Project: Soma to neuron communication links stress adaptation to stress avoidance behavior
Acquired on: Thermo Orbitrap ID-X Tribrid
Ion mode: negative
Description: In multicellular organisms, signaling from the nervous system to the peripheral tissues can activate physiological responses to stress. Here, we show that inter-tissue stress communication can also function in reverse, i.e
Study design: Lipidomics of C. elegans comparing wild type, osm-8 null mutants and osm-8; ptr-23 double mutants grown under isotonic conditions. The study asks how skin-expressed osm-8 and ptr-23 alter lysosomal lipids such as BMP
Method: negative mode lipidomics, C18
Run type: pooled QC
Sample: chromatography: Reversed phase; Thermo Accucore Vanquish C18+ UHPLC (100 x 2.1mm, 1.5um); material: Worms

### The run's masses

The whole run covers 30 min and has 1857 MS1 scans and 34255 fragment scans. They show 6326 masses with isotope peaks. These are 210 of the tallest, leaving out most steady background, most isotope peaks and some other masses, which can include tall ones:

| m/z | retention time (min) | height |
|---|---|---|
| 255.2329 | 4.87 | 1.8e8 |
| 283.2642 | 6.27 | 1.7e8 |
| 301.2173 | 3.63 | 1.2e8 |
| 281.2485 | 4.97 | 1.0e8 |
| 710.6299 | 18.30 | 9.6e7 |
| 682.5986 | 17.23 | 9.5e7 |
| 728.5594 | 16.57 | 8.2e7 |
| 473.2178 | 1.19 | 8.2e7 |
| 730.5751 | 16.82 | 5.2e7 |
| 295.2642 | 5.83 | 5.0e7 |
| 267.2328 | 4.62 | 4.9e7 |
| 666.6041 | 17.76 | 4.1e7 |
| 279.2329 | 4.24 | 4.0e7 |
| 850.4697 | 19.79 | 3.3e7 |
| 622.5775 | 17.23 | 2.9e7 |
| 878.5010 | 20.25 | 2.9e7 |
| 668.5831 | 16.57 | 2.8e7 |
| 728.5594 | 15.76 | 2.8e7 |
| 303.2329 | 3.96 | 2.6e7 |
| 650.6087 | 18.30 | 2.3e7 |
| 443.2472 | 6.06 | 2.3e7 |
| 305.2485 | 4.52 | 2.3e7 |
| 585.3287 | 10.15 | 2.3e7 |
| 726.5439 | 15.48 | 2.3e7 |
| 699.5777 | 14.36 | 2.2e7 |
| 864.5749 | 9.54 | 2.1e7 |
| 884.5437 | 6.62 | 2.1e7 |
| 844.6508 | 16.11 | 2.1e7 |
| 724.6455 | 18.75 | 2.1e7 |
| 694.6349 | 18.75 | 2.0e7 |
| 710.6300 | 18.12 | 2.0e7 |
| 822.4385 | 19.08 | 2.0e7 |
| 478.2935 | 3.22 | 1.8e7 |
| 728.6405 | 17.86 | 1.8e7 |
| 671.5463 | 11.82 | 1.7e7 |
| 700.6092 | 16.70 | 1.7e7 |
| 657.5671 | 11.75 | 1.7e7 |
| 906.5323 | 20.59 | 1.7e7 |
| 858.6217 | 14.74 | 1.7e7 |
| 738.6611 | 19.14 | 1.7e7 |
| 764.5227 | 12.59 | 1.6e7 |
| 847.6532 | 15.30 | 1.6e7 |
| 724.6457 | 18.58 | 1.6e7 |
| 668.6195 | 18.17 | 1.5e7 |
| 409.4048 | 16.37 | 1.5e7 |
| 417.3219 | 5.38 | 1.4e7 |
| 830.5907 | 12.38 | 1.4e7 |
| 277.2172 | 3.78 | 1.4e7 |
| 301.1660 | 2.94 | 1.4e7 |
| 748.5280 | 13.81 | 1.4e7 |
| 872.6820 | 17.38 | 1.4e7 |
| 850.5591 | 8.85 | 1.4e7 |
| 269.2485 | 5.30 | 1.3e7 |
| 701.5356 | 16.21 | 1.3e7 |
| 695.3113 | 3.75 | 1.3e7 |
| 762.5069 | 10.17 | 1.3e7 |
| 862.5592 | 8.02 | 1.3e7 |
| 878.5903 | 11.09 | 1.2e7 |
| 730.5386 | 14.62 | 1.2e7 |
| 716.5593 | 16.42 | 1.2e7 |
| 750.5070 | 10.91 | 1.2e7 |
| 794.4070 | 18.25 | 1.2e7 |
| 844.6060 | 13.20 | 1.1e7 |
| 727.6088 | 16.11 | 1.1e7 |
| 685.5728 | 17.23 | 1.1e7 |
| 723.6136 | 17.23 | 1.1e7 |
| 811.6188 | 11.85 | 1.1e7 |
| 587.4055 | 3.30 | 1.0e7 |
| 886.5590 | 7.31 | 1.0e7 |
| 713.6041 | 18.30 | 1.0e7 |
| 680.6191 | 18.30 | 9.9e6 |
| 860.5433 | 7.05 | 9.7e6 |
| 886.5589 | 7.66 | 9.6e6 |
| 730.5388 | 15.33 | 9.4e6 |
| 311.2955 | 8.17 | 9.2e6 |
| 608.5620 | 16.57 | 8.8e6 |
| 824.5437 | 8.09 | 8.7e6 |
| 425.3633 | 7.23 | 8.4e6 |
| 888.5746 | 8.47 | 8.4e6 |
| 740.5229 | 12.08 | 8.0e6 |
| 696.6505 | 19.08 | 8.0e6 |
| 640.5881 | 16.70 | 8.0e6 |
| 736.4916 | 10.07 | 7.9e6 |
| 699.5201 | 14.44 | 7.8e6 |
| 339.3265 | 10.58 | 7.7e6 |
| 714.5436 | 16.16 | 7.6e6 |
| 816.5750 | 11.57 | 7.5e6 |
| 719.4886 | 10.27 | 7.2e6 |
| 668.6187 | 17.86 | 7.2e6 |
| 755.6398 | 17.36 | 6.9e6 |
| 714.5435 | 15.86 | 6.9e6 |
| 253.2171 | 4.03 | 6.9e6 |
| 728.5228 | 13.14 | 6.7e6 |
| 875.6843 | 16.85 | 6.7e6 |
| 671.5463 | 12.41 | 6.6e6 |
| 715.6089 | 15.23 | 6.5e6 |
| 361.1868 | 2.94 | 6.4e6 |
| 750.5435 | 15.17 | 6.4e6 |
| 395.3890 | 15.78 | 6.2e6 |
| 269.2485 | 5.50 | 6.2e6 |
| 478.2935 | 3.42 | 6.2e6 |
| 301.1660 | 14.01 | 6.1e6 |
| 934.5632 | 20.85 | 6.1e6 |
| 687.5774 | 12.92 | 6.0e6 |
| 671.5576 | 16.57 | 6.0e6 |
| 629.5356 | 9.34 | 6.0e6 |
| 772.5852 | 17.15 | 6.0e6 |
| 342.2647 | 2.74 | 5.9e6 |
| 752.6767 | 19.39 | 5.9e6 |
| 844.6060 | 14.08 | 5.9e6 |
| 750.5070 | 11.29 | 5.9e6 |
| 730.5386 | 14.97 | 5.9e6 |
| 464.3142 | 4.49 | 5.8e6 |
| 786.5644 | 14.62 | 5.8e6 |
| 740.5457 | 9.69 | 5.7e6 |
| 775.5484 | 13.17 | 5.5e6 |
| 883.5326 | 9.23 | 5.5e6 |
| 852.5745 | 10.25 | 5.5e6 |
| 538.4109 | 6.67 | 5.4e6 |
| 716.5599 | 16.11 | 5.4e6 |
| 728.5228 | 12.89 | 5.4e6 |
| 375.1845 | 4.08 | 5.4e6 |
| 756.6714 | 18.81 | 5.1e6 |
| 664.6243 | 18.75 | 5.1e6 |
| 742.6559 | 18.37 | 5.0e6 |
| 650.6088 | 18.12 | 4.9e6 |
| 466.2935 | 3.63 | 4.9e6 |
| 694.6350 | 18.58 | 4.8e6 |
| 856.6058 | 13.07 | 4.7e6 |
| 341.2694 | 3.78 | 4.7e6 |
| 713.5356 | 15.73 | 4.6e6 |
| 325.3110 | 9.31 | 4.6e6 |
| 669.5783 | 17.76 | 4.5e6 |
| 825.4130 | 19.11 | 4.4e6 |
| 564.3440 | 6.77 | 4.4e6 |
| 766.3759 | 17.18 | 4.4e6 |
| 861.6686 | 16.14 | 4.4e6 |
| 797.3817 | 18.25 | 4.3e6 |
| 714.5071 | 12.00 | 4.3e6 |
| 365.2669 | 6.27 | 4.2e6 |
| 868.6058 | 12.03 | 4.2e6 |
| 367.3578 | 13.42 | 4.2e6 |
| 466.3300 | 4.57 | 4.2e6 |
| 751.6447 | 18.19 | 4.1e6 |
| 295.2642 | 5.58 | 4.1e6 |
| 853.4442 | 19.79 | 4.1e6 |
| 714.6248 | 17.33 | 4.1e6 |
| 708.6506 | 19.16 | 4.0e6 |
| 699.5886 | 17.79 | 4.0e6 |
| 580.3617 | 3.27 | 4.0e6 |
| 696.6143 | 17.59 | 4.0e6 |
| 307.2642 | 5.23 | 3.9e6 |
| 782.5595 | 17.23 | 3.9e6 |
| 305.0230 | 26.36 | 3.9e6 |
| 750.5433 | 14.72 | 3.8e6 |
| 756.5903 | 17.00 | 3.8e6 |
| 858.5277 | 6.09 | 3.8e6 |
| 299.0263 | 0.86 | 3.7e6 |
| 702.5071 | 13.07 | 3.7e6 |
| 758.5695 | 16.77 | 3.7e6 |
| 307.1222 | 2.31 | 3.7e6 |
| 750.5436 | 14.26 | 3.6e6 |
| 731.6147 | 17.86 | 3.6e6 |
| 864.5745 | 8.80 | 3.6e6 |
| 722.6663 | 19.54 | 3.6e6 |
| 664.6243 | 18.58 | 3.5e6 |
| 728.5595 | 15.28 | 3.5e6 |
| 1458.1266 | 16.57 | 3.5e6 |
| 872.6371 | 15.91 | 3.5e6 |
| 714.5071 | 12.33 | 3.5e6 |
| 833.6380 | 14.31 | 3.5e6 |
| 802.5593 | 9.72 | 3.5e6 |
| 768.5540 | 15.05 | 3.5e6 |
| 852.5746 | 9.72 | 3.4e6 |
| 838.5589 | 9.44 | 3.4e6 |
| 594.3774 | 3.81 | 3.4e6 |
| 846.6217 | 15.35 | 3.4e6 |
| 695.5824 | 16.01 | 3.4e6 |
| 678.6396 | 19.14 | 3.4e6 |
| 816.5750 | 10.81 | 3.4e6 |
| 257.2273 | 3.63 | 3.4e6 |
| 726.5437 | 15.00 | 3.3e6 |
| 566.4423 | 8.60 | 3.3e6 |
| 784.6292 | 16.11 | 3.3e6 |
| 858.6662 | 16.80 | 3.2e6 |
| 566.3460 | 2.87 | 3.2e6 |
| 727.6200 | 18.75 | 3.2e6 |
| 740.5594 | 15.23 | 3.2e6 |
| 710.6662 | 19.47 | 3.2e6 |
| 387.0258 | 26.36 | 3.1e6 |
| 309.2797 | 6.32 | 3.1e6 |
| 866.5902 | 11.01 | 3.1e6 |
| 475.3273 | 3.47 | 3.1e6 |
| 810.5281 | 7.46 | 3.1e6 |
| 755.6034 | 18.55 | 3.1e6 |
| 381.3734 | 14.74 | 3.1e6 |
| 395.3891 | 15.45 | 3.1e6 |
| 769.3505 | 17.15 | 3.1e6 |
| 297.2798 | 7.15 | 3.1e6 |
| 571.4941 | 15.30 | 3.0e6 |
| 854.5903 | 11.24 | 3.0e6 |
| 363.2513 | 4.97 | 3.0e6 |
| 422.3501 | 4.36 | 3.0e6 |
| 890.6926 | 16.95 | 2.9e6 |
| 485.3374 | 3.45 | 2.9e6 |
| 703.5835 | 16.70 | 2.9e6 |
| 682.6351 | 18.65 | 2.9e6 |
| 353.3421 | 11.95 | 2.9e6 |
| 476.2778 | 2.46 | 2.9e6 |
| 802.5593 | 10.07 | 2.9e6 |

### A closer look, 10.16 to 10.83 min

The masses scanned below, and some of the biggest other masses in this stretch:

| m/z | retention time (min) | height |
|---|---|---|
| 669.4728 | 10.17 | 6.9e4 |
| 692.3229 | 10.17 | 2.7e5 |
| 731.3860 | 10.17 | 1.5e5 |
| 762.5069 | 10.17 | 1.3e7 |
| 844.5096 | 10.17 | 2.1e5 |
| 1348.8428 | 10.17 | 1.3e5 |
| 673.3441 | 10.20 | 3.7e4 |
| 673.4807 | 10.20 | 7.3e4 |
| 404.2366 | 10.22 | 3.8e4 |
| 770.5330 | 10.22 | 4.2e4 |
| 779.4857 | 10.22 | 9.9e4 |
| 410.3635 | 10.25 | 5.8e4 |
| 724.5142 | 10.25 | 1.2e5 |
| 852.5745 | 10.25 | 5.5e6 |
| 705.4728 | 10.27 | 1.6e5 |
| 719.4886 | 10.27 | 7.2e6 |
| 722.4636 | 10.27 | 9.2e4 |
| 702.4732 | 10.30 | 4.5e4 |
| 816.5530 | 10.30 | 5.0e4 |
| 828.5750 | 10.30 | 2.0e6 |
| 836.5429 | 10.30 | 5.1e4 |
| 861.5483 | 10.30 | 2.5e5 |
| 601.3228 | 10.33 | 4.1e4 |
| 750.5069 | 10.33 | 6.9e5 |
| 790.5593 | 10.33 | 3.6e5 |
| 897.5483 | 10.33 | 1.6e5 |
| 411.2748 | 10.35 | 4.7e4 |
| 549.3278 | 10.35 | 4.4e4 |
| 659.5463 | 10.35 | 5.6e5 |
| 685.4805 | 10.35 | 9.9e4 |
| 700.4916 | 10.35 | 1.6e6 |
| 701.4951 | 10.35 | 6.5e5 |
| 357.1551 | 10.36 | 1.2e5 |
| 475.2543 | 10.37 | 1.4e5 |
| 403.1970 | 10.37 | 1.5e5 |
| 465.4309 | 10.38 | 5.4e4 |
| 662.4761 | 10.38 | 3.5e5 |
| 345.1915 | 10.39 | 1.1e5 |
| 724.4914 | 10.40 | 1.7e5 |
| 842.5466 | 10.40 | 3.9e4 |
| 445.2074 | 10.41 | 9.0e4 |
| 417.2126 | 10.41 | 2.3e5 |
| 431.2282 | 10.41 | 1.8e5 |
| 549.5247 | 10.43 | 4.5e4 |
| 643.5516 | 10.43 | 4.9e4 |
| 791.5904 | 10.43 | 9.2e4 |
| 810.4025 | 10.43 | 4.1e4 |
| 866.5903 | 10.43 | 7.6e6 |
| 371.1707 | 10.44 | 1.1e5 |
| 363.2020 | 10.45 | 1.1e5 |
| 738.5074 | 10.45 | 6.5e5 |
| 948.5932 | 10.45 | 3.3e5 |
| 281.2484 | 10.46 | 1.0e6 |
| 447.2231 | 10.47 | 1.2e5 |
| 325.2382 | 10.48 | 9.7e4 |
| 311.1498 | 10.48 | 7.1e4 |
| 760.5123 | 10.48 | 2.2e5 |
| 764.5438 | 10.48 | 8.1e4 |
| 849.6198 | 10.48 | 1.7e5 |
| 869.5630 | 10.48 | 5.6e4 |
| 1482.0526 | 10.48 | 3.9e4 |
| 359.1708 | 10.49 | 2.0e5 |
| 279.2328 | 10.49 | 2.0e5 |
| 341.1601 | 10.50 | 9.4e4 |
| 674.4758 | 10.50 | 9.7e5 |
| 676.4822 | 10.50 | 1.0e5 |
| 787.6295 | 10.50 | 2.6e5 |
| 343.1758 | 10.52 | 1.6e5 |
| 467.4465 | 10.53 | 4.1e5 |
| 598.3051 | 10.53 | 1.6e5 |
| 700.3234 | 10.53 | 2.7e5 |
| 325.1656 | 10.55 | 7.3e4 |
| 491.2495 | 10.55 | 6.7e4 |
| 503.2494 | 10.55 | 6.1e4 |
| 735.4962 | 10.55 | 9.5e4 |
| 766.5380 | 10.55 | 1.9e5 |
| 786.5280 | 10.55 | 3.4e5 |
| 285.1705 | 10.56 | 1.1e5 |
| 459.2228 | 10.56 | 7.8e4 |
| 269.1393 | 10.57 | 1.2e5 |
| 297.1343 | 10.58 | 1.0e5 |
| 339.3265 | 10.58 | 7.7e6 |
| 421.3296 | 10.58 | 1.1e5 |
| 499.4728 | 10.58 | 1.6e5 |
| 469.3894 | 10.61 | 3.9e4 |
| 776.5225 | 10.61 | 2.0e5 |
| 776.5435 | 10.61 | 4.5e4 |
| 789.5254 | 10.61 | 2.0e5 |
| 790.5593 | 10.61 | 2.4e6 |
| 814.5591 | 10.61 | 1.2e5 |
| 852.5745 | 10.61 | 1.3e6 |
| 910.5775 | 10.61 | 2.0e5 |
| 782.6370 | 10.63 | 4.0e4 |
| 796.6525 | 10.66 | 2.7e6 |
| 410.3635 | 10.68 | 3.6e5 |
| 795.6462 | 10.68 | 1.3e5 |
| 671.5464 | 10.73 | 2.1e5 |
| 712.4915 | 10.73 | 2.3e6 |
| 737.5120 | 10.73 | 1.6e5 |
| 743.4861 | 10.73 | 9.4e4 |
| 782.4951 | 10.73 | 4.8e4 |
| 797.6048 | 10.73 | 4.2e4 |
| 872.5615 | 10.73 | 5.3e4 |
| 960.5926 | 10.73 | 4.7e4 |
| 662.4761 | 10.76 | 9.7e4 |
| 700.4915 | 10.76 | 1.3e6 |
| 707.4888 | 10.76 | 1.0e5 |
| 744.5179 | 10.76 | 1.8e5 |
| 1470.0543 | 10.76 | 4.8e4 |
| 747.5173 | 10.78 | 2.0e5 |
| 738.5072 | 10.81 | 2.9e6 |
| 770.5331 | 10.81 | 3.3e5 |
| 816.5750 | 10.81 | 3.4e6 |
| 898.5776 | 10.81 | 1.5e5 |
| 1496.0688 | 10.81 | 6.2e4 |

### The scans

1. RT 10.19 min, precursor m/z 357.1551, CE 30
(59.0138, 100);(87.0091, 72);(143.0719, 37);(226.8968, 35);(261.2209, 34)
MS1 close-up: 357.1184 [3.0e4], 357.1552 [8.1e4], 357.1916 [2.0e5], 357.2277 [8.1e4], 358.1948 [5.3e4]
The ion is C17H25O8-.
Peak assignments: 143.0719 C7H11O3-; 87.0091 C3H3O3-; 59.0138 C2H3O2-

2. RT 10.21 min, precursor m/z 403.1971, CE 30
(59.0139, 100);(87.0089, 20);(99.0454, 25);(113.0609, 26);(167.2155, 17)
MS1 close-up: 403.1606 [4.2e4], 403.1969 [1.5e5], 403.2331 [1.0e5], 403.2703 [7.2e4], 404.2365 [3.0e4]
The ion is C19H31O9-.
Peak assignments: 113.0609 C6H9O2-; 99.0454 C5H7O2-; 87.0089 C3H3O3-; 59.0139 C2H3O2-

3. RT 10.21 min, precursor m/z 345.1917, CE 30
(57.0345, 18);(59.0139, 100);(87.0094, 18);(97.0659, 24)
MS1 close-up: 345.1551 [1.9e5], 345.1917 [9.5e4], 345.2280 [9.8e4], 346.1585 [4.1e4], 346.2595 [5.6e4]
The ion is C17H29O7-.
Peak assignments: 97.0659 C6H9O-; 87.0094 C3H3O3-; 59.0139 C2H3O2-; 57.0345 C3H5O-

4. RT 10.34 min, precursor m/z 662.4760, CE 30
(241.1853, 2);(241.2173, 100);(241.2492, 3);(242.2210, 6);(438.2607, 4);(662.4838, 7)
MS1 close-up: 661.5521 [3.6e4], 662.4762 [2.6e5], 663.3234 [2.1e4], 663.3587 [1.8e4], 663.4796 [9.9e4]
Lipid: PE 15:0_15:0 (C35H70NO8P, [M-H]-).
Peak assignments: 662.4838 precursor; 241.2173 C15H29O2-

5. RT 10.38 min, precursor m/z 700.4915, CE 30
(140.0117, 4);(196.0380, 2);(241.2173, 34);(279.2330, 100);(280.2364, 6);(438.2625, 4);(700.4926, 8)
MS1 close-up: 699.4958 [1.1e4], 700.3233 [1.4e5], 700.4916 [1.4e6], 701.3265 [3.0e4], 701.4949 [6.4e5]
phosphatidylethanolamine; PE 15:0_18:2; C38H72NO8P; [M-H]-. Double-bond positions are not determined.
Peak assignments: 700.4926 precursor; 438.2625 C20H41NO7P-; 279.2330 C18H31O2-; 241.2173 C15H29O2-

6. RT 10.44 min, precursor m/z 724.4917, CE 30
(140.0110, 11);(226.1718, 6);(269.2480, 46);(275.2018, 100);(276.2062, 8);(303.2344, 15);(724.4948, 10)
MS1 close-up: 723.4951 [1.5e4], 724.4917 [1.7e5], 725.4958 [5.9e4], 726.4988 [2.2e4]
Fragments are those of a phosphatidylethanolamine. Mass fits PE 17:0_18:4, C40H72NO8P, as [M-H]-.
Peak assignments: 724.4948 precursor; 275.2018 C18H27O2-; 269.2480 C17H33O2-; 140.0110 C2H7NO4P-

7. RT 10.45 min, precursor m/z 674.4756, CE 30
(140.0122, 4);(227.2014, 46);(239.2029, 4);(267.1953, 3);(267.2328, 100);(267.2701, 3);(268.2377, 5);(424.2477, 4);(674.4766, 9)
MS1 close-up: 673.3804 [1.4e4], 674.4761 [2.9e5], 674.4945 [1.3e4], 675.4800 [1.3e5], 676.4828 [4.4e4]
Lipid: PE 14:0_17:1 (C36H70NO8P, [M-H]-). Chain lengths come from the fragments; sn-positions and double-bond positions are open.
Peak assignments: 674.4766 precursor; 267.2328 C17H31O2-; 227.2014 C14H27O2-; 140.0122 C2H7NO4P-

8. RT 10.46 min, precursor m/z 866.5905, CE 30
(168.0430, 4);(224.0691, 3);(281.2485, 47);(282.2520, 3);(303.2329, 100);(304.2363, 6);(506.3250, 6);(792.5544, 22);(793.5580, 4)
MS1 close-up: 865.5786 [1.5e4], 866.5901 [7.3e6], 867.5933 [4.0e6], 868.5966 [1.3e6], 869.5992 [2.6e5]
phosphatidylcholine; PC 18:1_20:4; C46H82NO8P; [M+CH3COO]-. Double-bond positions are not determined.
Peak assignments: 792.5544 C45H79NO8P- (C3H6O2 lost); 506.3250 C25H49NO7P-; 303.2329 C20H31O2-; 281.2485 C18H33O2-

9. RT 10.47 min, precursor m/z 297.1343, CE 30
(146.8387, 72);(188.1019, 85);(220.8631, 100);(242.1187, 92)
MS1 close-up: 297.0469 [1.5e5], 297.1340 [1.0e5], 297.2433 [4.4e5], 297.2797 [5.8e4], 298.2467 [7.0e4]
Tentative composition C15H21O6-. This scan alone may not settle the call. The spectrum may be mixed.

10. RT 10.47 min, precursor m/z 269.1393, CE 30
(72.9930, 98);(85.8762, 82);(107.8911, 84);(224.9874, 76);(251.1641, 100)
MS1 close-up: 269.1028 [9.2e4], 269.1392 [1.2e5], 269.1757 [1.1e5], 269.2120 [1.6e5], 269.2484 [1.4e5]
Tentative composition C14H21O5-. This scan alone may not settle the call. The spectrum may be mixed.

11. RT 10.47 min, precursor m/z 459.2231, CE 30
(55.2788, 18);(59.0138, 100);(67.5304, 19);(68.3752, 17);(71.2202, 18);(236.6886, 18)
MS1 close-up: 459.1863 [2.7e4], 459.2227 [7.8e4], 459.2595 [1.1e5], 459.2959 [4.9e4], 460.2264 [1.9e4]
The ion is C22H35O10-. This scan alone may not settle the call. The spectrum may be mixed.
Peak assignments: 59.0138 C2H3O2-

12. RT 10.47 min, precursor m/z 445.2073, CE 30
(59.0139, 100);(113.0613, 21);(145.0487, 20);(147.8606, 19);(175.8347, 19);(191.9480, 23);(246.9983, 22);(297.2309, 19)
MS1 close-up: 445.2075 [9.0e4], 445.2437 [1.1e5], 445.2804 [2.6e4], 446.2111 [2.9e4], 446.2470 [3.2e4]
Tentative composition C21H33O10-. This scan alone may not settle the call. Much of the strong signal is not assigned to this ion. The spectrum may be mixed.

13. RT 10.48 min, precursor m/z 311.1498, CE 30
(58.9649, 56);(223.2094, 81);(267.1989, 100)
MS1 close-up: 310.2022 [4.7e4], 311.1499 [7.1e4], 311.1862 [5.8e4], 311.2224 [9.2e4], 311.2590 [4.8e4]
Tentative composition C16H23O6-. Another ion of the same compound would help confirm this. The spectrum may be mixed.

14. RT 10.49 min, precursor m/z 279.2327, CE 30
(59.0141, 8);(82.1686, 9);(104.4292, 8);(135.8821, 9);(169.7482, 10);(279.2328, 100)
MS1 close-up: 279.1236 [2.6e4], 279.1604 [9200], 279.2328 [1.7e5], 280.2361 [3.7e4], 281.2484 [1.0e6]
Tentative composition C18H31O2-. Another ion of the same compound would help confirm this.

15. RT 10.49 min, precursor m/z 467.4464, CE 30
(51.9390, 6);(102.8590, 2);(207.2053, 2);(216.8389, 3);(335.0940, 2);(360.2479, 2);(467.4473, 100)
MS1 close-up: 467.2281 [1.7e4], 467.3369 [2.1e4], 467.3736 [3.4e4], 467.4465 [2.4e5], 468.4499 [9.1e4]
Tentative composition C30H59O3-. This scan alone may not settle the call.

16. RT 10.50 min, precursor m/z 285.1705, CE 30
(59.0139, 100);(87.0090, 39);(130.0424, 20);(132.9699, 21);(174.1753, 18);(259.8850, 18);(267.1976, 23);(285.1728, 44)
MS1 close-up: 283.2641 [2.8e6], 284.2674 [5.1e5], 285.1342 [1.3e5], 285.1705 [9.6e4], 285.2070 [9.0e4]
Tentative composition C15H25O5-. The spectrum may be mixed.
Peak assignments: 285.1728 precursor; 130.0424 C9H6O-•; 87.0090 C3H3O3- (C12H22O2 lost); 59.0139 C2H3O2-

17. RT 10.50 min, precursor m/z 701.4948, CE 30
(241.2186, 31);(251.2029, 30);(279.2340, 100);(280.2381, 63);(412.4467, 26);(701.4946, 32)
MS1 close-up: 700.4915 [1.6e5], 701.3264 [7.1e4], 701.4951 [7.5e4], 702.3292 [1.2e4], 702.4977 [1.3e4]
The ion is C38H71NO8P-. What was isolated is the M+1 isotope of that ion.

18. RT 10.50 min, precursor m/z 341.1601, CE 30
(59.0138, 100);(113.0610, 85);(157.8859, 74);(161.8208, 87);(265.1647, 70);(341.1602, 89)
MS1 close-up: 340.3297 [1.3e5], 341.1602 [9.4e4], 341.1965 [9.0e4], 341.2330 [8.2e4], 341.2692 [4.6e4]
Tentative composition C17H25O7-. The spectrum may be mixed.

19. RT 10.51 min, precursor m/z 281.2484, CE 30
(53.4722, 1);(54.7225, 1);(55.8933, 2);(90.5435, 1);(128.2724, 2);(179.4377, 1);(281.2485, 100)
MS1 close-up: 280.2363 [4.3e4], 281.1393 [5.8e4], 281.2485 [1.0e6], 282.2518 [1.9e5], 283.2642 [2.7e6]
The ion is C18H33O2-. This scan alone may not settle the call.

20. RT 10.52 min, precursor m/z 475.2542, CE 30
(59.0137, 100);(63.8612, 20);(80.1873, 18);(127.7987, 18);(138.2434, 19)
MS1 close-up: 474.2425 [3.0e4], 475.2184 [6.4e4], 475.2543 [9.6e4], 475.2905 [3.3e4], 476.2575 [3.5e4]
Tentative composition C23H39O10-. This scan alone may not settle the call. The spectrum may be mixed.
Peak assignments: 59.0137 C2H3O2-

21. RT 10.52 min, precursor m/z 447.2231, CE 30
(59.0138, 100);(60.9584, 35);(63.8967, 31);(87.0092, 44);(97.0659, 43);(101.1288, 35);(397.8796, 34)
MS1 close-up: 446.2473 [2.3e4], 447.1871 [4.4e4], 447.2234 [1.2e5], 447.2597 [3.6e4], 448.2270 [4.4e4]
The ion is C21H35O10-.
Peak assignments: 97.0659 C6H9O-; 87.0092 C3H3O3-; 59.0138 C2H3O2-

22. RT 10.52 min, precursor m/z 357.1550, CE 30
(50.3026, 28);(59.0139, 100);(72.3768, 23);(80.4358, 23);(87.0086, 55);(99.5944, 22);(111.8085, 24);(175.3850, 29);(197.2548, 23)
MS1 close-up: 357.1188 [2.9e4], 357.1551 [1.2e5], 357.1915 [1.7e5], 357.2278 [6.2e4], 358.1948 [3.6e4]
The ion is C17H25O8-. The spectrum may be mixed.

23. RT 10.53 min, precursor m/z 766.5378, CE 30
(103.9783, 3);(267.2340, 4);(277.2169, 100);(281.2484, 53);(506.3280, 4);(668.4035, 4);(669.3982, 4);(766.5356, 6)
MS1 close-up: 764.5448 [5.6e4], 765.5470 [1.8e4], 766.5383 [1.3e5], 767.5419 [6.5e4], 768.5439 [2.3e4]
C43H77NO8P-; most likely C43H78NO8P as [M-H]-. No structure assigned. Class: Glycerophospholipids.
Peak assignments: 766.5356 precursor; 281.2484 C18H33O2-; 277.2169 C18H29O2-
Chance of each structure for C43H78NO8P [M-H]-: CCC=CCC=CCC=CCCCCCCCC(=O)OCC(COP(=O)(O)OCCN(C)C)OC(=O)CCCCCCCCCC=CCCCCCC, p=0.18; something else, p=0.82

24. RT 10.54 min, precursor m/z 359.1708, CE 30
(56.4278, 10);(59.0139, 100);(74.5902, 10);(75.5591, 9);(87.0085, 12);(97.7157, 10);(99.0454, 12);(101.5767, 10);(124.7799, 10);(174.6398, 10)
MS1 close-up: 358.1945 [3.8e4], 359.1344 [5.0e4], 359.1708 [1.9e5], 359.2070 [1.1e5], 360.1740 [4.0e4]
The ion is C17H27O8-. The spectrum may be mixed.
Peak assignments: 99.0454 C5H7O2-; 87.0085 C3H3O3-; 59.0139 C2H3O2-

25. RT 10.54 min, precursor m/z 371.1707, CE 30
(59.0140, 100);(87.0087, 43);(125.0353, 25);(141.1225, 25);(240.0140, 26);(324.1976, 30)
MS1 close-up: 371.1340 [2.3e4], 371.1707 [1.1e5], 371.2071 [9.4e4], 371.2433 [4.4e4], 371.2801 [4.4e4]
The ion is C18H27O8-. This scan alone may not settle the call. The spectrum may be mixed.
Peak assignments: 87.0087 C3H3O3-; 59.0140 C2H3O2-

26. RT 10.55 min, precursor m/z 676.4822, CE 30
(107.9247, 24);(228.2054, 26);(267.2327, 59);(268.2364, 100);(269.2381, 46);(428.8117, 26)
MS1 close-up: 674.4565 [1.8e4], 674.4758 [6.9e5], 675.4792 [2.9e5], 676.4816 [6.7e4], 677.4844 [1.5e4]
Tentative composition C36H69NO8P-. What was isolated is the M+2 isotope of that ion.

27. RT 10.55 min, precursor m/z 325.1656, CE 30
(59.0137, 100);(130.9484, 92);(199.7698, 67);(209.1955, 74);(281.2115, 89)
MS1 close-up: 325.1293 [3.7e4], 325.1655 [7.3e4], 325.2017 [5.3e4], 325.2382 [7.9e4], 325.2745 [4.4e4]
Tentative composition C17H25O6-. Another ion of the same compound would help confirm this. The spectrum may be mixed.

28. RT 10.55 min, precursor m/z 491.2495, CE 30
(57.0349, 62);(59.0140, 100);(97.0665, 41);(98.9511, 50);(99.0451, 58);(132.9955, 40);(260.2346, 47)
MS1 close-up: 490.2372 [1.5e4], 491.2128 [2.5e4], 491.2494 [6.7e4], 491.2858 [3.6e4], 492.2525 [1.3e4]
The ion is C23H39O11-. This scan alone may not settle the call. The spectrum may be mixed.
Peak assignments: 99.0451 C5H7O2-; 97.0665 C6H9O-; 59.0140 C2H3O2-; 57.0349 C3H5O-

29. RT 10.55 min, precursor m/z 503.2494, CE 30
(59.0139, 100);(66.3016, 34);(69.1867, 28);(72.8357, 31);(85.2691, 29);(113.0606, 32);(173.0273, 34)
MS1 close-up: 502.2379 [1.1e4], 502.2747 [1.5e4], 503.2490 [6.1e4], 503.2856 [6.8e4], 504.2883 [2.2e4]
Tentative composition C24H39O11-. Another ion of the same compound would help confirm this. Much of the strong signal is not assigned to this ion. The spectrum may be mixed.

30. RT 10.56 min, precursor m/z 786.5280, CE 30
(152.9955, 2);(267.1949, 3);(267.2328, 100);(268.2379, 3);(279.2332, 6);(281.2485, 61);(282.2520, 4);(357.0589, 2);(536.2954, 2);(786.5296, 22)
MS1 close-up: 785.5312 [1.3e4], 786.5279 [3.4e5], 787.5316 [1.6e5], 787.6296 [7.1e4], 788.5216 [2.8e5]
Tentative composition C42H77NO10P-.
Peak assignments: 786.5296 precursor; 281.2485 C18H33O2-; 279.2332 C18H31O2-; 267.2328 C17H31O2-

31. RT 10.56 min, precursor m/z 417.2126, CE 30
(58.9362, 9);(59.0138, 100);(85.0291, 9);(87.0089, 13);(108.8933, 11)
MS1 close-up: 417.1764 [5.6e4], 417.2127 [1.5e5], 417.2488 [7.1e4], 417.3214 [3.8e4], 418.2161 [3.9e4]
The ion is C20H33O9-. This scan alone may not settle the call. The spectrum may be mixed.
Peak assignments: 87.0089 C3H3O3-; 85.0291 C4H5O2-; 59.0138 C2H3O2-

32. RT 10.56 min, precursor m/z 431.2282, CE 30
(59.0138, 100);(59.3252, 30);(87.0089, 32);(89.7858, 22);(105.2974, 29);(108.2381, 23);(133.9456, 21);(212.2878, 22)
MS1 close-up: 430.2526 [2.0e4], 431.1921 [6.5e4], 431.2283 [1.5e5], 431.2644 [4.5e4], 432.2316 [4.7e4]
Tentative composition C21H35O9-. Much of the strong signal is not assigned to this ion. The spectrum may be mixed.

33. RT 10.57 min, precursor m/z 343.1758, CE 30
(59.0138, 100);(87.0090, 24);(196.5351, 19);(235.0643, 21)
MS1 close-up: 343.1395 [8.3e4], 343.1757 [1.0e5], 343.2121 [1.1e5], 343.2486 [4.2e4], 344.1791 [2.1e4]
The ion is C17H27O7-. The spectrum may be mixed.
Peak assignments: 87.0090 C3H3O3-; 59.0138 C2H3O2-

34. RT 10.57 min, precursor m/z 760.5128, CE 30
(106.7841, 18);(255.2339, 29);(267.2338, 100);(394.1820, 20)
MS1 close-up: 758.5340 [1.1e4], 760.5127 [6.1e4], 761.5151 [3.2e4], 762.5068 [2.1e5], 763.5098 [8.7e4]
The ion is C40H75NO10P-. Class: Glycerophospholipids.
Peak assignments: 267.2338 C17H31O2-

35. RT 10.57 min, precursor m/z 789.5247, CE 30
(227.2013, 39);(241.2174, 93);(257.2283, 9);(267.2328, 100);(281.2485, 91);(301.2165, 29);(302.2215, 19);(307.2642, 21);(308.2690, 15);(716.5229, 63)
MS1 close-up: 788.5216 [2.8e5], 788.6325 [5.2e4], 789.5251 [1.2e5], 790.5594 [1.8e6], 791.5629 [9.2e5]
Probably PE 40:7, C45H76NO8P, as [M-H]-. What was isolated is the M+1 isotope of that ion.

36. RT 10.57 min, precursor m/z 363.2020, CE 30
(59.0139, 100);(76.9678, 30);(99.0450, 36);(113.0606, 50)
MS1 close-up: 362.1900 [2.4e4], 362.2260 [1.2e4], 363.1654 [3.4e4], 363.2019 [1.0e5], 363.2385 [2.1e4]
Tentative composition C17H31O8-.
Peak assignments: 113.0606 C6H9O2-; 99.0450 C5H7O2-; 59.0139 C2H3O2-

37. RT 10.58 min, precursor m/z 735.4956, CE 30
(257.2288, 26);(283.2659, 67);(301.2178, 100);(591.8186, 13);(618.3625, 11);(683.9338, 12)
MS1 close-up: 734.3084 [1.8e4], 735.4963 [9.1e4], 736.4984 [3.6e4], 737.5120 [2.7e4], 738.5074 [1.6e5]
Tentative composition C42H72O8P-. This scan alone may not settle the call.

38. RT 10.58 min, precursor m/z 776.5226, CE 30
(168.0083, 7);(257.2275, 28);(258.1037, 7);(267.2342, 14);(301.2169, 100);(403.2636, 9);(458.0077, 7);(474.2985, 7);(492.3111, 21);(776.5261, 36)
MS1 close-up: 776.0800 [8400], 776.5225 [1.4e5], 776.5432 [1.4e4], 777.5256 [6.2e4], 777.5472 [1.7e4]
C44H75NO8P-; most likely C44H76NO8P as [M-H]-. No structure assigned. Class: Glycerophospholipids.
Peak assignments: 776.5261 precursor; 474.2985 C24H45NO6P-; 403.2636 C28H35O2-; 301.2169 C20H29O2-; 257.2275 C19H29-

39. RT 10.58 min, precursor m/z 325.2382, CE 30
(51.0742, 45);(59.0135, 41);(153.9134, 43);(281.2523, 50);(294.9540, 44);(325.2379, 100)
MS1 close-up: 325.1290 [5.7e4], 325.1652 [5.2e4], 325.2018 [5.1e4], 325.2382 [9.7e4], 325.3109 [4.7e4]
Tentative composition C19H33O4-. The spectrum may be mixed.

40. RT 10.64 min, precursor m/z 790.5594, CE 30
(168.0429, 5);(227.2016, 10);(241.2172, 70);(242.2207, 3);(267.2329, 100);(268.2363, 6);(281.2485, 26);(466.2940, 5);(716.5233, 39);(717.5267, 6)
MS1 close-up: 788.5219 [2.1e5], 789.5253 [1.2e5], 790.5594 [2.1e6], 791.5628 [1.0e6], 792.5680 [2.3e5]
Fragments are those of a phosphatidylcholine. Mass fits PC 15:0_17:1, C40H78NO8P, as [M+CH3COO]-. Double-bond positions are not determined.
Peak assignments: 716.5233 C39H75NO8P- (C3H6O2 lost); 466.2940 C22H45NO7P-; 281.2485 C18H33O2-; 267.2329 C17H31O2-; 241.2172 C15H29O2-; 227.2016 C14H27O2-; 168.0429 C4H11NO4P-

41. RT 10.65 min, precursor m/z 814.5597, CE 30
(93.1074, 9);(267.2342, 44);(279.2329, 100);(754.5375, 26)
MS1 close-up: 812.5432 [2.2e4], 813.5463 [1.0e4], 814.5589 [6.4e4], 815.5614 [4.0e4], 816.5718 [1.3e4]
C44H81NO10P-; most likely C43H80NO8P as [M+HCOO]-. No structure assigned. Class: Glycerophospholipids.
Peak assignments: 754.5375 C42H77NO8P- (C2H4O2 lost); 279.2329 C18H31O2-

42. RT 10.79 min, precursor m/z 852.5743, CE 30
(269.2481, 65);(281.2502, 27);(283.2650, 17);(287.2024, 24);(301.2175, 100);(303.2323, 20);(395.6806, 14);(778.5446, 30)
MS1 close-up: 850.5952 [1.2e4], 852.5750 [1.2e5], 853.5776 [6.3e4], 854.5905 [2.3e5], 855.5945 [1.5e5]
C47H83NO10P-; most likely C45H80NO8P as [M+CH3COO]-. No structure assigned. Class: Glycerophospholipids.
Peak assignments: 303.2323 C20H31O2-; 301.2175 C20H29O2-; 287.2024 C19H27O2-; 283.2650 C18H35O2-; 269.2481 C17H33O2-

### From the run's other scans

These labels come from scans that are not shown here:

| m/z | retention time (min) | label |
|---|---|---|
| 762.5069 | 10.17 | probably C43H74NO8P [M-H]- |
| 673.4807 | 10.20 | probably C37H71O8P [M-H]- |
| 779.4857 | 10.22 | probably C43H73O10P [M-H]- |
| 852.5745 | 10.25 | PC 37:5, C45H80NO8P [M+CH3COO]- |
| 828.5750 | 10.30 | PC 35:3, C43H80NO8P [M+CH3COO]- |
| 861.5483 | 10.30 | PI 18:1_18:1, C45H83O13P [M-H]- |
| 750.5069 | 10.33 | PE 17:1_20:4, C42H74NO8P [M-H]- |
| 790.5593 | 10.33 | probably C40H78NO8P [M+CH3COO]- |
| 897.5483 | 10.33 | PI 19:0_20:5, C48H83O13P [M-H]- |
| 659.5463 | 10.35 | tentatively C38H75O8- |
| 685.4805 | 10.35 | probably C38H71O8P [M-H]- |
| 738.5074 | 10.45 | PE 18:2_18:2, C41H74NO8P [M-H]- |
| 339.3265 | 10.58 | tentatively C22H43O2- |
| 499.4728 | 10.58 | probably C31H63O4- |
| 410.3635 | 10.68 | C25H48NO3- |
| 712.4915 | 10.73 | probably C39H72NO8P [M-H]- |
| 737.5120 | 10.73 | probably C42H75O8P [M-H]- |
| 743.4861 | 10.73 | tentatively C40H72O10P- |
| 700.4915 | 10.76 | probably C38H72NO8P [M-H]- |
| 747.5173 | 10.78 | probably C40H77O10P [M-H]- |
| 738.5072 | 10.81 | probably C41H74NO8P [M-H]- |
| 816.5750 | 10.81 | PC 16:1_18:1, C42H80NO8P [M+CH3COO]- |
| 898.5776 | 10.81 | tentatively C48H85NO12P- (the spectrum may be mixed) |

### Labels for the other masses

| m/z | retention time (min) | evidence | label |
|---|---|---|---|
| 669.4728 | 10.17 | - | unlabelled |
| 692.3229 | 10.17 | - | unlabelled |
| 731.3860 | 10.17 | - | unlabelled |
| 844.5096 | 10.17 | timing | probably [M-H+CH3COONa]- of the molecule that gives 762.5069 (C43H74NO8P) |
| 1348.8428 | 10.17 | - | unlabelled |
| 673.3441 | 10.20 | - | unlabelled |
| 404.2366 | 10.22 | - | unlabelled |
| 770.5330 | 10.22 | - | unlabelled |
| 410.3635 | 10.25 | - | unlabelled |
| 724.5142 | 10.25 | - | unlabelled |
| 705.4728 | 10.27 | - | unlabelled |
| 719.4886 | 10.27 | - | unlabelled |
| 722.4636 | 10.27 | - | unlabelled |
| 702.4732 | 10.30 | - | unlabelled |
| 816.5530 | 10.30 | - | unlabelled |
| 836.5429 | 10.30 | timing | probably [M-H+HCOONa]- of the molecule that gives 828.5750 (PC 35:3) |
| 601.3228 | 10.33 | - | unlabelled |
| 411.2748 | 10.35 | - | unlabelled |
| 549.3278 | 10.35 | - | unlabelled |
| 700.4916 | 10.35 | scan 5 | PE 15:0_18:2, C38H72NO8P [M-H]- |
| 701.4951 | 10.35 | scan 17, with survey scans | probably an isotope peak of 700.4916 |
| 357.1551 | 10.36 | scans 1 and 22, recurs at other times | C17H25O8- (perhaps background, or a peak's tail) |
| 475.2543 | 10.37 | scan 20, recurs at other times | tentatively C23H39O10- (the spectrum may be mixed) (perhaps background, or a peak's tail) |
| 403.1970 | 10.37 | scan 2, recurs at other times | C19H31O9- (perhaps background, or a peak's tail) |
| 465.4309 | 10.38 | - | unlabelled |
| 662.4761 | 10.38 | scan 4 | PE 15:0_15:0, C35H70NO8P [M-H]- |
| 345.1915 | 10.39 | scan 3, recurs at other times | C17H29O7- (perhaps background, or a peak's tail) |
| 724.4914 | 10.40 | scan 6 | PE 17:0_18:4, C40H72NO8P [M-H]- |
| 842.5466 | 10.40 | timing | probably [M+Cl]- of the molecule that gives 866.5903 (PC 18:1_20:4) |
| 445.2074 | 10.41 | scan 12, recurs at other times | tentatively C21H33O10- (the spectrum may be mixed) (perhaps background, or a peak's tail) |
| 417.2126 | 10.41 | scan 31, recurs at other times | probably C20H33O9- (the spectrum may be mixed) (perhaps background, or a peak's tail) |
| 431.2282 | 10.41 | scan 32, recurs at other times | tentatively C21H35O9- (the spectrum may be mixed) (perhaps background, or a peak's tail) |
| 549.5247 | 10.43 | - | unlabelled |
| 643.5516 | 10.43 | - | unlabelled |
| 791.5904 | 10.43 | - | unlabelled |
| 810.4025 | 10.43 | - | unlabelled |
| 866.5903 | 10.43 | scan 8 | PC 18:1_20:4, C46H82NO8P [M+CH3COO]- |
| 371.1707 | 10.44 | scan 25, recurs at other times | probably C18H27O8- (the spectrum may be mixed) (perhaps background, or a peak's tail) |
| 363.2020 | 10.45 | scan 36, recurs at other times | tentatively C17H31O8- (perhaps background, or a peak's tail) |
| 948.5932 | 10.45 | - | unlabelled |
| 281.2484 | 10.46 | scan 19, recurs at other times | probably C18H33O2- (perhaps background, or a peak's tail) |
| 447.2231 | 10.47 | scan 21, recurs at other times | C21H35O10- (perhaps background, or a peak's tail) |
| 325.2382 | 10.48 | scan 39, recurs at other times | tentatively C19H33O4- (the spectrum may be mixed) (perhaps background, or a peak's tail) |
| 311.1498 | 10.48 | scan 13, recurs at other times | tentatively C16H23O6- (the spectrum may be mixed) (perhaps background, or a peak's tail) |
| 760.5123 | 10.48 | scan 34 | C40H75NO10P- |
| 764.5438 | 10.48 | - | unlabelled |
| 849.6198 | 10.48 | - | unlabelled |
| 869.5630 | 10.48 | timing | probably [M+NO3]- of the molecule that gives 866.5903 (PC 18:1_20:4) |
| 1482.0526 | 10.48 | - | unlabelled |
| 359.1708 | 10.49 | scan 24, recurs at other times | C17H27O8- (the spectrum may be mixed) (perhaps background, or a peak's tail) |
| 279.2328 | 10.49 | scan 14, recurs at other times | tentatively C18H31O2- (perhaps background, or a peak's tail) |
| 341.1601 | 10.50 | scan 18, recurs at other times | tentatively C17H25O7- (the spectrum may be mixed) (perhaps background, or a peak's tail) |
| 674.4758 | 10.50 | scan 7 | PE 14:0_17:1, C36H70NO8P [M-H]- |
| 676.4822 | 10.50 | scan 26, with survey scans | probably an isotope peak of 674.4758 |
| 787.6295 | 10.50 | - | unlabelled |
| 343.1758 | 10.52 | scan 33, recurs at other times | C17H27O7- (the spectrum may be mixed) (perhaps background, or a peak's tail) |
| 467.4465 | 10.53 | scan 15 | tentatively C30H59O3- |
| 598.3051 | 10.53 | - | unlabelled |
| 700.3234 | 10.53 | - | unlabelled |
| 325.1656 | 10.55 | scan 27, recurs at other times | tentatively C17H25O6- (the spectrum may be mixed) (perhaps background, or a peak's tail) |
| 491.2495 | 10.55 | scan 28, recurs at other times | probably C23H39O11- (the spectrum may be mixed) (perhaps background, or a peak's tail) |
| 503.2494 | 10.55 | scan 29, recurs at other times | tentatively C24H39O11- (the spectrum may be mixed) (perhaps background, or a peak's tail) |
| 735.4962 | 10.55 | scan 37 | tentatively C42H72O8P- |
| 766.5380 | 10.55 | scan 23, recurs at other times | probably C43H78NO8P [M-H]- (perhaps background, or a peak's tail) |
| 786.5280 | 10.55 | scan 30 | tentatively C42H77NO10P- |
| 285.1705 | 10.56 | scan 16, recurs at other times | tentatively C15H25O5- (the spectrum may be mixed) (perhaps background, or a peak's tail) |
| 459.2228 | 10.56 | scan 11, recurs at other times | probably C22H35O10- (the spectrum may be mixed) (perhaps background, or a peak's tail) |
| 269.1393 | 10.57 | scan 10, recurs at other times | tentatively C14H21O5- (the spectrum may be mixed) (perhaps background, or a peak's tail) |
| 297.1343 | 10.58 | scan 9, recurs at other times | tentatively C15H21O6- (the spectrum may be mixed) (perhaps background, or a peak's tail) |
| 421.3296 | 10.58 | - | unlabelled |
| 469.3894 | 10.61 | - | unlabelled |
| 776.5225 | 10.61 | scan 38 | probably C44H76NO8P [M-H]- |
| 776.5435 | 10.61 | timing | probably [M+HCOO]- of the molecule that gives 790.5593 (PC 15:0_17:1) |
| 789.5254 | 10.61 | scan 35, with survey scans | probably an isotope peak of 788.5219 |
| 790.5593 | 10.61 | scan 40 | PC 15:0_17:1, C40H78NO8P [M+CH3COO]- |
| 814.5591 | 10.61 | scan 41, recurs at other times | probably C43H80NO8P [M+HCOO]- (perhaps background, or a peak's tail) |
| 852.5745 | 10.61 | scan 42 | probably C45H80NO8P [M+CH3COO]- |
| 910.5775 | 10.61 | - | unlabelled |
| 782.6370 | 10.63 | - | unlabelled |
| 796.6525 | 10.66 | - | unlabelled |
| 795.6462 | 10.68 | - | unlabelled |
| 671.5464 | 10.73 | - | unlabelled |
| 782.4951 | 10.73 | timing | probably [M-H+CH3COONa]- of the molecule that gives 700.4915 (C38H72NO8P) |
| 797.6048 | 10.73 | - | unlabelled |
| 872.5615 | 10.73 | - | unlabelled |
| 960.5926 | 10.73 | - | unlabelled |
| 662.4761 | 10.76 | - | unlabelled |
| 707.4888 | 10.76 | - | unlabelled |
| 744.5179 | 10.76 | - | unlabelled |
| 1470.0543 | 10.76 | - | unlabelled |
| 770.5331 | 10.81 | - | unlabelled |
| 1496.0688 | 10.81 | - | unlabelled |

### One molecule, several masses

- At 10.17 min, 2 masses probably come from one molecule, C43H74NO8P: 762.5069 [M-H]- and 844.5096 [M-H+CH3COONa]-.
- At 10.30 min, 2 masses probably come from one molecule, PC 35:3 (C43H80NO8P): 828.5750 [M+CH3COO]- and 836.5429 [M-H+HCOONa]-.
- At 10.43 min, 3 masses probably come from one molecule, PC 18:1_20:4 (C46H82NO8P): 866.5903 [M+CH3COO]-, 842.5466 [M+Cl]- and 869.5630 [M+NO3]-.
- At 10.61 min, 2 masses probably come from one molecule, PC 15:0_17:1 (C40H78NO8P): 790.5593 [M+CH3COO]- and 776.5435 [M+HCOO]-.
- At 10.76 min, 2 masses probably come from one molecule, C38H72NO8P: 700.4915 [M-H]- and 782.4951 [M-H+CH3COONa]-.